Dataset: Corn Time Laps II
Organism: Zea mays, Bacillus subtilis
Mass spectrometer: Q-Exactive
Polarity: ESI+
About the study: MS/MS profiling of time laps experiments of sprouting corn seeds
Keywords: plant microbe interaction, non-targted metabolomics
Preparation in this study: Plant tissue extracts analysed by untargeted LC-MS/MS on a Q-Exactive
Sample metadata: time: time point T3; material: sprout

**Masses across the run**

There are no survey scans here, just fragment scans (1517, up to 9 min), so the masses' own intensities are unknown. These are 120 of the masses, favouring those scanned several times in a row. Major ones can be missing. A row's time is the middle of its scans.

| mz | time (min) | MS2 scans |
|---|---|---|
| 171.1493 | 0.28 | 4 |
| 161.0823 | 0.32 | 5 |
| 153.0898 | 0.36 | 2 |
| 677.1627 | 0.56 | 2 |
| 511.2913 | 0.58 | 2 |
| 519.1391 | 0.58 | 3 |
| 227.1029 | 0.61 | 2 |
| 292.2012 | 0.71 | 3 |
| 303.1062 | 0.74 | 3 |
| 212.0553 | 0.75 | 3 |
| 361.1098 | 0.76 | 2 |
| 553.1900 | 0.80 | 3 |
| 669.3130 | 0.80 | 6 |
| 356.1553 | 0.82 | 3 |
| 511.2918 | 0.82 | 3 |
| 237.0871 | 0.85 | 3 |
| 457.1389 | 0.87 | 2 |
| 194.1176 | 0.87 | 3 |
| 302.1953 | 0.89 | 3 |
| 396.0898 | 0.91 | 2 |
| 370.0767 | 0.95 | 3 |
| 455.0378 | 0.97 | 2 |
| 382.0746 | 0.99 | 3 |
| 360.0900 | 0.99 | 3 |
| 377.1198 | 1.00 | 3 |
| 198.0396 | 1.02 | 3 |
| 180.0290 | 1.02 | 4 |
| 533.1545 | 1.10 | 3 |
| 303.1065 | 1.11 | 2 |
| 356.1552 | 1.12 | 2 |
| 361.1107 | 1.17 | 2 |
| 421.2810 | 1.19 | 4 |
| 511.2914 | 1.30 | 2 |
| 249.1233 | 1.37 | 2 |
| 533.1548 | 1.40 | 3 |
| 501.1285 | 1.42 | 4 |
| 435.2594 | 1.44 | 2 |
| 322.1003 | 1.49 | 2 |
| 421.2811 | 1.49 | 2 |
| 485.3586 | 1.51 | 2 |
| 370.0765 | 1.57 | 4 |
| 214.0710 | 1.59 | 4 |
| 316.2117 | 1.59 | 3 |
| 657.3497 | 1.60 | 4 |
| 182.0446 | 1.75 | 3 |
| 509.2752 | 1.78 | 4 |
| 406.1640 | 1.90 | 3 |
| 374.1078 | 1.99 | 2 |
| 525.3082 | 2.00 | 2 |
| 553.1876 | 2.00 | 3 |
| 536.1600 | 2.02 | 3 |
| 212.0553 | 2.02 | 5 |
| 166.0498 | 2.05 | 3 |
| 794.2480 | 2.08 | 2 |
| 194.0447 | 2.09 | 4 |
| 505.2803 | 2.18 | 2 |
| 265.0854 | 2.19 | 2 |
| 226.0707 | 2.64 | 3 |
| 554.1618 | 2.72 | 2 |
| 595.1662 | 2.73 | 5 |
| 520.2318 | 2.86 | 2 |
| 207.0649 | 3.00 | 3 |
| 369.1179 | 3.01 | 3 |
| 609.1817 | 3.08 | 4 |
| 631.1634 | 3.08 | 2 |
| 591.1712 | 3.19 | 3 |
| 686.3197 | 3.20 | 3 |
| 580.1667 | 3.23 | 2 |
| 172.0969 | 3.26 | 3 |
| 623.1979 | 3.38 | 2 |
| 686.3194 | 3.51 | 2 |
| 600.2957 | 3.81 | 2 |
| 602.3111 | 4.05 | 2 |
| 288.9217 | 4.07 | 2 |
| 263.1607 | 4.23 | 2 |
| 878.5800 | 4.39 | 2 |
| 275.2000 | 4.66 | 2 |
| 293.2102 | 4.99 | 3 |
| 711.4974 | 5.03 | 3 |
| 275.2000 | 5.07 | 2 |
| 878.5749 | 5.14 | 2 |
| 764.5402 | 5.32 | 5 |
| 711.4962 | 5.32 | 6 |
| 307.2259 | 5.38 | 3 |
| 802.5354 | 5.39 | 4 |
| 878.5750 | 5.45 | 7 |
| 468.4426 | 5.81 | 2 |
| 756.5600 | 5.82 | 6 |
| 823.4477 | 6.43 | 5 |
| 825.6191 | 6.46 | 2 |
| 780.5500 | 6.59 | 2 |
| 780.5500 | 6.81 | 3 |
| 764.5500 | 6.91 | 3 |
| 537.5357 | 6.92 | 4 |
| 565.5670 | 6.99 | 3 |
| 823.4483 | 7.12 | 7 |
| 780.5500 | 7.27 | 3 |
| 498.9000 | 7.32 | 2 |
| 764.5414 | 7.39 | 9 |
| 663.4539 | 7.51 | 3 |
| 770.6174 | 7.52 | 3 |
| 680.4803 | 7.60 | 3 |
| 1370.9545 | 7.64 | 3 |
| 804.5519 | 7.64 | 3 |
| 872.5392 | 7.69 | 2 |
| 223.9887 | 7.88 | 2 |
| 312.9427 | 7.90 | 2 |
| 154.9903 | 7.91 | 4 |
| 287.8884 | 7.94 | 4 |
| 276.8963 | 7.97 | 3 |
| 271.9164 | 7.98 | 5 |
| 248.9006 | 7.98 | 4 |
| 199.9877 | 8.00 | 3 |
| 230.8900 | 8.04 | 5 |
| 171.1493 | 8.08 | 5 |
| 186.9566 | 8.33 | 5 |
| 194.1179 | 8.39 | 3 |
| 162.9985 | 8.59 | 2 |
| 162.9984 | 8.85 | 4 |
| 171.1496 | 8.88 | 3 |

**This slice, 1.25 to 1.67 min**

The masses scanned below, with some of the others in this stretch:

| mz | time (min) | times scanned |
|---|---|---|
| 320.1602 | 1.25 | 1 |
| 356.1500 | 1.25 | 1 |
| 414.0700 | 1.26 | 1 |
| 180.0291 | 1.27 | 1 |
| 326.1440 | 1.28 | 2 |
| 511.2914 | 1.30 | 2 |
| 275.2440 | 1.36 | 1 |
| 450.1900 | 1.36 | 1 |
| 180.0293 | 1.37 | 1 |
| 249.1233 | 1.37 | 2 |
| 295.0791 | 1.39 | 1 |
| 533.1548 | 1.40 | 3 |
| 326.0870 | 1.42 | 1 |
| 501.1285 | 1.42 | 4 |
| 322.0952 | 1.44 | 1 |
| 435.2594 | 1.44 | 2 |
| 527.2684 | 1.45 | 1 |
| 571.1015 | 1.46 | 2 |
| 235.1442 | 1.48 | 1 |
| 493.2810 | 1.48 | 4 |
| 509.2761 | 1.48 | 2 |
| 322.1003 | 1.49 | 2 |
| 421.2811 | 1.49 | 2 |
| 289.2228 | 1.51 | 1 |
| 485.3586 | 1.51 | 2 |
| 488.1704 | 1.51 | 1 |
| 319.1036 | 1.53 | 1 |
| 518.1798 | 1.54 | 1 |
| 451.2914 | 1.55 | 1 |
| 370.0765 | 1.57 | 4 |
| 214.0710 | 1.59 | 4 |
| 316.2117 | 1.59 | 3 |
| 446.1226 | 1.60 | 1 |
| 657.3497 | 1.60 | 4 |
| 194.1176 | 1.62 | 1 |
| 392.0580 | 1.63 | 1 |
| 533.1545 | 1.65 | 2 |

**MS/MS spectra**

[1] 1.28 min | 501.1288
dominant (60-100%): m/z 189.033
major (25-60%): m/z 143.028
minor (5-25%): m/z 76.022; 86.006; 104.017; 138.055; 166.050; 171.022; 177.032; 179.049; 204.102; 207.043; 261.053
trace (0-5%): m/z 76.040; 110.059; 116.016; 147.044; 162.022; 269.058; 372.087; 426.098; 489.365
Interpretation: Tentative composition C19H25N4O10S+. Estimated probability 0.64.
Assigned peaks:
- 372.087 C14H18N3O7S+
- 261.053 C9H13N2O5S+
- 204.102 C12H14NO2+
- 177.032 C5H9N2O3S+
- 166.050 C8H8NO3+
- 147.044 C9H7O2+
- 143.028 C5H7N2OS+
- 138.055 C7H8NO2+
- 116.016 C4H6NOS+
- 104.017 C3H6NOS+
- 86.006 C3H4NS+
- 76.022 C2H6NS+

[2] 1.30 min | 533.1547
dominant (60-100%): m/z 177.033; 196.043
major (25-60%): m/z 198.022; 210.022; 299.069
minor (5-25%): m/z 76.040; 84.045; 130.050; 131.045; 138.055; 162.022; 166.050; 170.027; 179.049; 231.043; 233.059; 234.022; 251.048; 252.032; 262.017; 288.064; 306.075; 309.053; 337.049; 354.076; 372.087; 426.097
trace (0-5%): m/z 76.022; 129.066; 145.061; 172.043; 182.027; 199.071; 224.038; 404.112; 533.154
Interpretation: Ion C20H29N4O11S+, likely [M+H]+ of C20H28N4O11S; structure open. Estimated probability 0.81.
Assigned peaks:
- 533.154 precursor
- 426.097 C17H20N3O8S+
- 404.112 C15H22N3O8S+
- 372.087 C14H18N3O7S+
- 354.076 C14H16N3O6S+
- 337.049 C14H13N2O6S+
- 309.053 C13H13N2O5S+
- 299.069 C12H15N2O5S+
- 262.017 C12H8NO4S+
- 252.032 C11H10NO4S+
- 234.022 C11H8NO3S+
- 224.038 C10H10NO3S+
- 210.022 C9H8NO3S+
- 199.071 C8H11N2O4+
- 198.022 C8H8NO3S+
- 196.043 C9H10NO2S+
- 182.027 C8H8NO2S+
- 172.043 C7H10NO2S+
- 170.027 C7H8NO2S+
- 166.050 C8H8NO3+
- 162.022 C5H8NO3S+
- 138.055 C7H8NO2+
- 131.045 C4H7N2O3+
- 130.050 C5H8NO3+
- 129.066 C5H9N2O2+
- 84.045 C4H6NO+
- 76.040 C2H6NO2+

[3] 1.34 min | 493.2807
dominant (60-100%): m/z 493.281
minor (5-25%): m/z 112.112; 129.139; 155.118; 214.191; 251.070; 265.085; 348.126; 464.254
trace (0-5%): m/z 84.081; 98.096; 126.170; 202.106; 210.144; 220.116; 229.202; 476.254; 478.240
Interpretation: Tentative composition C28H37N4O4+. Estimated probability 0.72.
Ranked candidates for C28H36N4O4 [M+H]+:
- O=C1C2c3cc(ccc3OC2c2ccc(O)cc2)C2CC(O)=NCCCN1CCCCNCCCN2: 0.35
- O=C1CC2NCCCNCCCCN(CCCN1)C(=O)C=Cc1ccc(O)c(c1)Oc1ccc2cc1: 0.06
- O=C1CC2NCCCNCCCCN(CCCN1)C(=O)C1c3c(cccc32)OC1c1ccc(O)cc1: 0.05
- other: 0.54
Assigned peaks:
- 493.281 precursor
- 476.254 C28H34N3O4+ (NH3 lost)
- 464.254 C27H34N3O4+ (CH3N lost)
- 265.085 C17H13O3+
- 251.070 C16H11O3+
- 229.202 C11H25N4O+
- 214.191 C11H24N3O+
- 155.118 C8H15N2O+
- 129.139 C7H17N2+
- 112.112 C7H14N+
- 98.096 C6H12N+
- 84.081 C5H10N+

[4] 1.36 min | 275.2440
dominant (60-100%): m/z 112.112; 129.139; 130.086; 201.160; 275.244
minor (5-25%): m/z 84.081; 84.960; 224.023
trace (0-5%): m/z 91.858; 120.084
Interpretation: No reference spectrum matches. Formula candidates: C13H31N4O2+ 0.63. Top candidate: [M+H]+ of C13H30N4O2. If C13H31N4O2+: assigned ions: 201.160 C10H21N2O2+, 130.086 C6H12NO2+, 129.139 C7H17N2+, 112.112 C7H14N+, 84.081 C5H10N+.

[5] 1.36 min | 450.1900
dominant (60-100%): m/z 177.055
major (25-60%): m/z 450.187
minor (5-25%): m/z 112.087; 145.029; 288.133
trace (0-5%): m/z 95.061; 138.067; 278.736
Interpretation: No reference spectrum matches. Formula candidates: C18H32N3O8S+ 0.51. Top candidate: [M+H]+ of C18H31N3O8S. If C18H32N3O8S+: fragments: 288.133 C15H18N3O3+, 177.055 C10H9O3+, 145.029 C9H5O2+, 112.087 C5H10N3+.

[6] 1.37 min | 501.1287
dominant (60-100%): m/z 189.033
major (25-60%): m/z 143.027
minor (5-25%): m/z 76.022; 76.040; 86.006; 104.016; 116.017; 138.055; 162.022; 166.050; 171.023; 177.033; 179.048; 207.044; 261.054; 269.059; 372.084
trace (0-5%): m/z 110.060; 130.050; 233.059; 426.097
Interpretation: Tentative composition C19H25N4O10S+. Estimated probability 0.64.
Assigned peaks:
- 426.097 C17H20N3O8S+ (C2H5NO2 lost)
- 372.084 C17H14N3O7+
- 166.050 C8H8NO3+
- 162.022 C5H8NO3S+
- 143.027 C5H7N2OS+
- 138.055 C7H8NO2+
- 130.050 C5H8NO3+
- 116.017 C4H6NOS+
- 110.060 C6H8NO+
- 104.016 C3H6NOS+
- 86.006 C3H4NS+
- 76.040 C2H6NO2+
- 76.022 C2H6NS+

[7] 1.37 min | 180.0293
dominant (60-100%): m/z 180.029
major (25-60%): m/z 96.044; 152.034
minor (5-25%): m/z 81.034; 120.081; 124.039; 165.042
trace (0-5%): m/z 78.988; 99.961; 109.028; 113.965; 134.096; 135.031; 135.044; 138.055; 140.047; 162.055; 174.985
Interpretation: The ion is C8H6NO4+. This scan alone may not settle the call. Estimated probability 0.97.
Ranked candidates for C8H5NO4 [M+H]+:
- 7-hydroxy-4H-1,4-benzoxazine-2,3-dione, O=c1[nH]c2ccc(O)cc2oc1=O: 0.26
- other: 0.74
Assigned peaks:
- 180.029 precursor
- 152.034 C7H6NO3+ (CO lost)
- 124.039 C6H6NO2+ (C2O2 lost)
- 109.028 C6H5O2+ (C2HNO2 lost)
- 96.044 C5H6NO+ (C3O3 lost)
- 81.034 C5H5O+ (C3HNO3 lost)

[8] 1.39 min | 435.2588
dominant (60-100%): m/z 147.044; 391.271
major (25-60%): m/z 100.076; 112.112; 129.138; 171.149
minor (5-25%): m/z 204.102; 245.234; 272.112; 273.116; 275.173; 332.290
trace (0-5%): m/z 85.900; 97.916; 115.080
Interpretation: Ion C22H35N4O5+, likely [M+H]+ of C22H34N4O5; structure open. Estimated probability 0.90.
Ranked candidates for C22H34N4O5 [M+H]+:
- NCCCN(CCCCNCCCNC(=O)CC(=O)O)C(=O)C=Cc1ccc(O)cc1 (in silico): 0.09
- O=C(O)CC(=O)NCCCNCCCCNCCCNC(=O)C=Cc1ccc(O)cc1 (in silico): 0.05
- other: 0.86
Assigned peaks:
- 391.271 C21H35N4O3+ (CO2 lost)
- 245.234 C12H29N4O+
- 204.102 C12H14NO2+
- 171.149 C9H19N2O+
- 147.044 C9H7O2+
- 129.138 C7H17N2+
- 112.112 C7H14N+
- 100.076 C5H10NO+

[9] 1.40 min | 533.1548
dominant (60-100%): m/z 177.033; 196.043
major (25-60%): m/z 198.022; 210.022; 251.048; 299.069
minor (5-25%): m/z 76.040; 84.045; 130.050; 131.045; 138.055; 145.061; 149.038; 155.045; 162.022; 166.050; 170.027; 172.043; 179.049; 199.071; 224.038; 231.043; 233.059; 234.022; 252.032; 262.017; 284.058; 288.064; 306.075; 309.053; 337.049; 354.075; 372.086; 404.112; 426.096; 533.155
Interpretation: Ion C20H29N4O11S+, likely [M+H]+ of C20H28N4O11S; structure open. Estimated probability 0.81. Class: Carboxylic acids and derivatives.
Assigned peaks:
- 533.155 precursor
- 426.096 C17H20N3O8S+
- 404.112 C15H22N3O8S+
- 372.086 C14H18N3O7S+
- 354.075 C14H16N3O6S+
- 337.049 C14H13N2O6S+
- 309.053 C13H13N2O5S+
- 299.069 C12H15N2O5S+
- 284.058 C12H14NO5S+
- 262.017 C12H8NO4S+
- 234.022 C11H8NO3S+
- 224.038 C10H10NO3S+
- 210.022 C9H8NO3S+
- 199.071 C8H11N2O4+
- 198.022 C8H8NO3S+
- 196.043 C9H10NO2S+
- 172.043 C7H10NO2S+
- 170.027 C7H8NO2S+
- 166.050 C8H8NO3+
- 162.022 C5H8NO3S+
- 155.045 C6H7N2O3+
- 145.061 C5H9N2O3+
- 138.055 C7H8NO2+
- 131.045 C4H7N2O3+
- 130.050 C5H8NO3+
- 84.045 C4H6NO+
- 76.040 C2H6NO2+

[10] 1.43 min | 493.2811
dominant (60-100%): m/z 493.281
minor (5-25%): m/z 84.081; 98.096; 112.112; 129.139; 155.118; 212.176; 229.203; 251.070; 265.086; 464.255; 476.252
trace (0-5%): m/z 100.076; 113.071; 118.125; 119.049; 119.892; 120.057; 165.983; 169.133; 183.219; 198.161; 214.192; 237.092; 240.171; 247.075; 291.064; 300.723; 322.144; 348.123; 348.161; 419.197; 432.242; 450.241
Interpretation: Tentative composition C28H37N4O4+. Estimated probability 0.72.
Ranked candidates for C28H36N4O4 [M+H]+:
- O=C1C2c3cc(ccc3OC2c2ccc(O)cc2)C2CC(O)=NCCCN1CCCCNCCCN2: 0.35
- O=C1CC2NCCCNCCCCN(CCCN1)C(=O)C=Cc1ccc(O)c(c1)Oc1ccc2cc1: 0.06
- O=C1CC2NCCCNCCCCN(CCCN1)C(=O)C1c3c(cccc32)OC1c1ccc(O)cc1: 0.05
- other: 0.54
Assigned peaks:
- 493.281 precursor
- 476.252 C28H34N3O4+ (NH3 lost)
- 464.255 C27H34N3O4+ (CH3N lost)
- 419.197 C25H27N2O4+ (C3H10N2 lost)
- 348.123 C21H18NO4+
- 322.144 C20H20NO3+
- 265.086 C17H13O3+
- 251.070 C16H11O3+
- 247.075 C17H11O2+
- 240.171 C12H22N3O2+
- 237.092 C16H13O2+
- 229.203 C11H25N4O+
- 214.192 C11H24N3O+
- 212.176 C11H22N3O+
- 198.161 C10H20N3O+
- 169.133 C9H17N2O+
- 155.118 C8H15N2O+
- 129.139 C7H17N2+
- 119.049 C8H7O+
- 113.071 C5H9N2O+
- 112.112 C7H14N+
- 100.076 C5H10NO+
- 98.096 C6H12N+
- 84.081 C5H10N+

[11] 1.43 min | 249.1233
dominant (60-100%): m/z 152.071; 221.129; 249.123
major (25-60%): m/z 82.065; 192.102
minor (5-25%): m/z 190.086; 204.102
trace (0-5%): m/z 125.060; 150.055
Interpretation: Ion C13H17N2O3+, likely [M+H]+ of C13H16N2O3; structure open. Estimated probability 0.76.
Assigned peaks:
- 249.123 precursor
- 221.129 C12H17N2O2+ (CO lost)
- 204.102 C12H14NO2+ (CH3NO lost)
- 192.102 C11H14NO2+ (C2H3NO lost)
- 190.086 C11H12NO2+ (C2H5NO lost)
- 152.071 C8H10NO2+ (C5H7NO lost)
- 82.065 C5H8N+

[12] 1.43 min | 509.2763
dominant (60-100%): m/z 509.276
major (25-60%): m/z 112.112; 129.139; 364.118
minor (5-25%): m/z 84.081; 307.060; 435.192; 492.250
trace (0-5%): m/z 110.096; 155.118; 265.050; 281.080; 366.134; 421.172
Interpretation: Ion C28H37N4O5+, likely [M+H]+ of C28H36N4O5; structure open. Estimated probability 0.98.
Assigned peaks:
- 509.276 precursor
- 492.250 C28H34N3O5+ (NH3 lost)
- 435.192 C25H27N2O5+ (C3H10N2 lost)
- 364.118 C21H18NO5+
- 307.060 C18H11O5+
- 281.080 C17H13O4+
- 265.050 C16H9O4+
- 129.139 C7H17N2+
- 112.112 C7H14N+
- 84.081 C5H10N+

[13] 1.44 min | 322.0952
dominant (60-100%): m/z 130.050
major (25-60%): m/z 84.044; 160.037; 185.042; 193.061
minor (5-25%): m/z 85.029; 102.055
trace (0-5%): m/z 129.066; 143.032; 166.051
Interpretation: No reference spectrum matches. Formula: undetermined. Fragments with one fitting formula: 130.050 C5H8NO3+, 102.055 C4H8NO2+, 85.029 C4H5O2+, 84.044 C4H6NO+. Possible markers: 84.044 (glutamate or glutamine fragment).

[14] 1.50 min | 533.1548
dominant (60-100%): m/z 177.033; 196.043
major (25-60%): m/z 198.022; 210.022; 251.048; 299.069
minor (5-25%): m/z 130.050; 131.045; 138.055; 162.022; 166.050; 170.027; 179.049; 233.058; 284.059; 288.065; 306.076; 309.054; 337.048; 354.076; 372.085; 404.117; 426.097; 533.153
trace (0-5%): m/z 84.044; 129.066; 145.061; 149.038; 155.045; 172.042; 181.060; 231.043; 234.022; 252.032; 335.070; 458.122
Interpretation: Ion C20H29N4O11S+, likely [M+H]+ of C20H28N4O11S; structure open. Estimated probability 0.81.
Assigned peaks:
- 533.153 precursor
- 458.122 C18H24N3O9S+ (C2H5NO2 lost)
- 426.097 C17H20N3O8S+
- 372.085 C14H18N3O7S+
- 354.076 C14H16N3O6S+
- 337.048 C14H13N2O6S+
- 309.054 C13H13N2O5S+
- 299.069 C12H15N2O5S+
- 284.059 C12H14NO5S+
- 234.022 C11H8NO3S+
- 210.022 C9H8NO3S+
- 198.022 C8H8NO3S+
- 196.043 C9H10NO2S+
- 181.060 C8H9N2O3+
- 170.027 C7H8NO2S+
- 166.050 C8H8NO3+
- 162.022 C5H8NO3S+
- 145.061 C5H9N2O3+
- 138.055 C7H8NO2+
- 131.045 C4H7N2O3+
- 130.050 C5H8NO3+
- 129.066 C5H9N2O2+

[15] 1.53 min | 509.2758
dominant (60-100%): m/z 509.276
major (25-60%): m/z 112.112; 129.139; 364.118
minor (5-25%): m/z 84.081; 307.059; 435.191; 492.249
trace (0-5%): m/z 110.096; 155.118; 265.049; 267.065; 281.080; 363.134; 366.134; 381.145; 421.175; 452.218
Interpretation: Ion C28H37N4O5+, likely [M+H]+ of C28H36N4O5; structure open. Estimated probability 0.98.
Assigned peaks:
- 509.276 precursor
- 492.249 C28H34N3O5+ (NH3 lost)
- 435.191 C25H27N2O5+ (C3H10N2 lost)
- 366.134 C21H20NO5+
- 364.118 C21H18NO5+
- 363.134 C21H19N2O4+
- 307.059 C18H11O5+
- 281.080 C17H13O4+
- 265.049 C16H9O4+
- 155.118 C8H15N2O+
- 129.139 C7H17N2+
- 112.112 C7H14N+
- 84.081 C5H10N+

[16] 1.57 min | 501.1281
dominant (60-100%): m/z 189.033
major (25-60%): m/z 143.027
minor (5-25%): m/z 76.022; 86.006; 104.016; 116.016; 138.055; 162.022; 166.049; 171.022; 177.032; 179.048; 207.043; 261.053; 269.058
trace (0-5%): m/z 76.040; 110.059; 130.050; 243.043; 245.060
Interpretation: Tentative composition C19H25N4O10S+. Estimated probability 0.64.
Assigned peaks:
- 177.032 C5H9N2O3S+
- 166.049 C8H8NO3+
- 162.022 C5H8NO3S+
- 143.027 C5H7N2OS+
- 138.055 C7H8NO2+
- 116.016 C4H6NOS+
- 104.016 C3H6NOS+
- 86.006 C3H4NS+
- 76.022 C2H6NS+

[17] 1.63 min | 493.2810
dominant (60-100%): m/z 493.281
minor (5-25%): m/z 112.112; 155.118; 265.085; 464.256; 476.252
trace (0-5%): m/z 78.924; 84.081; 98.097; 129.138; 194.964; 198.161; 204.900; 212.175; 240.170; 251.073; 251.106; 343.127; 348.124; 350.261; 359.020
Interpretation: [M+H]+ of C28H36N4O4; a weak lead is O=C1C2c3cc(ccc3OC2c2ccc(O)cc2)C2CC(O)=NCCCN1CCCCNCCCN2 or something close to it. Estimated probability 0.52.
Ranked candidates for C28H36N4O4 [M+H]+:
- O=C1C2c3cc(ccc3OC2c2ccc(O)cc2)C2CC(O)=NCCCN1CCCCNCCCN2: 0.42
- O=C1CC2NCCCNCCCCN(CCCN1)C(=O)C1c3c(cccc32)OC1c1ccc(O)cc1: 0.13
- O=C1CC2NCCCNCCCCN(CCCN1)C(=O)C=Cc1ccc(O)c(c1)Oc1ccc2cc1: 0.06
- other: 0.39
Assigned peaks:
- 493.281 precursor
- 464.256 C27H34N3O4+ (CH3N lost)
- 350.261 C25H34O+•
- 348.124 C21H18NO4+
- 240.170 C12H22N3O2+
- 212.175 C11H22N3O+
- 198.161 C10H20N3O+
- 155.118 C8H15N2O+
- 129.138 C7H17N2+
- 112.112 C7H14N+
- 98.097 C6H12N+
- 84.081 C5H10N+

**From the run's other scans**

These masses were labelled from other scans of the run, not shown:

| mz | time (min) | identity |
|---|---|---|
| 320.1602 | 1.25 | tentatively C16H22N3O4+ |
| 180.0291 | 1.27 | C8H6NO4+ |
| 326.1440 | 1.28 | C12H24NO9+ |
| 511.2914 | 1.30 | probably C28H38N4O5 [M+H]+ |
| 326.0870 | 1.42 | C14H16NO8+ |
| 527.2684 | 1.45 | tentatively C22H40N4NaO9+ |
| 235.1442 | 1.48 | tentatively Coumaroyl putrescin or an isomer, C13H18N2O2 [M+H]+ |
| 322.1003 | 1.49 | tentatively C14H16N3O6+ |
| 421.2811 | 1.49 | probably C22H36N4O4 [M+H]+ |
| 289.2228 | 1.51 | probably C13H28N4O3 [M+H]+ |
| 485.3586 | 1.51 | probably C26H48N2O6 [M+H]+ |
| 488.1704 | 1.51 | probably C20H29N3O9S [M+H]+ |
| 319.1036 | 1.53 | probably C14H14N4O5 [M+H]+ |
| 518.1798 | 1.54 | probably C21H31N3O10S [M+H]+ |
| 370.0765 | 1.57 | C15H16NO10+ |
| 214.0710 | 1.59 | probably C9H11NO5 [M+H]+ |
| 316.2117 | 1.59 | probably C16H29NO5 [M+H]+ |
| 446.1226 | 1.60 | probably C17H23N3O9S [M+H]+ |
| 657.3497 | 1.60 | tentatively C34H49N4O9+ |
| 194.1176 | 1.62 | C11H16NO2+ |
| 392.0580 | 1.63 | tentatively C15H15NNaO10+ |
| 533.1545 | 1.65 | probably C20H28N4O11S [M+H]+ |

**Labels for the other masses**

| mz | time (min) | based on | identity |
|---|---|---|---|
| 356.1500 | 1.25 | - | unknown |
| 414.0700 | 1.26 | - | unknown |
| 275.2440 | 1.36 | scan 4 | unknown |
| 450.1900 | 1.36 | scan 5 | unknown |
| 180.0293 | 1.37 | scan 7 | probably C8H6NO4+ |
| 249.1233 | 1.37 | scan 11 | probably C13H16N2O3 [M+H]+ |
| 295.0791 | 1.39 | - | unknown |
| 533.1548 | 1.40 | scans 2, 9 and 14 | probably C20H28N4O11S [M+H]+ |
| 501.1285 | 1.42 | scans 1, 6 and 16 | tentatively C19H25N4O10S+ |
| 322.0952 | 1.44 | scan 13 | unknown |
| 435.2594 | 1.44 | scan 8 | probably C22H34N4O5 [M+H]+ |
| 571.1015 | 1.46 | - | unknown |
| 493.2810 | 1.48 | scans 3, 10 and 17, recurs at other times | tentatively O=C1C2c3cc(ccc3OC2c2ccc(O)cc2)C2CC(O)=NCCCN1CCCCNCCCN2 or an isomer, C28H36N4O4 [M+H]+ (perhaps background, or a peak's tail) |
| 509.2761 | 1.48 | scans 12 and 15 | probably C28H36N4O5 [M+H]+ |
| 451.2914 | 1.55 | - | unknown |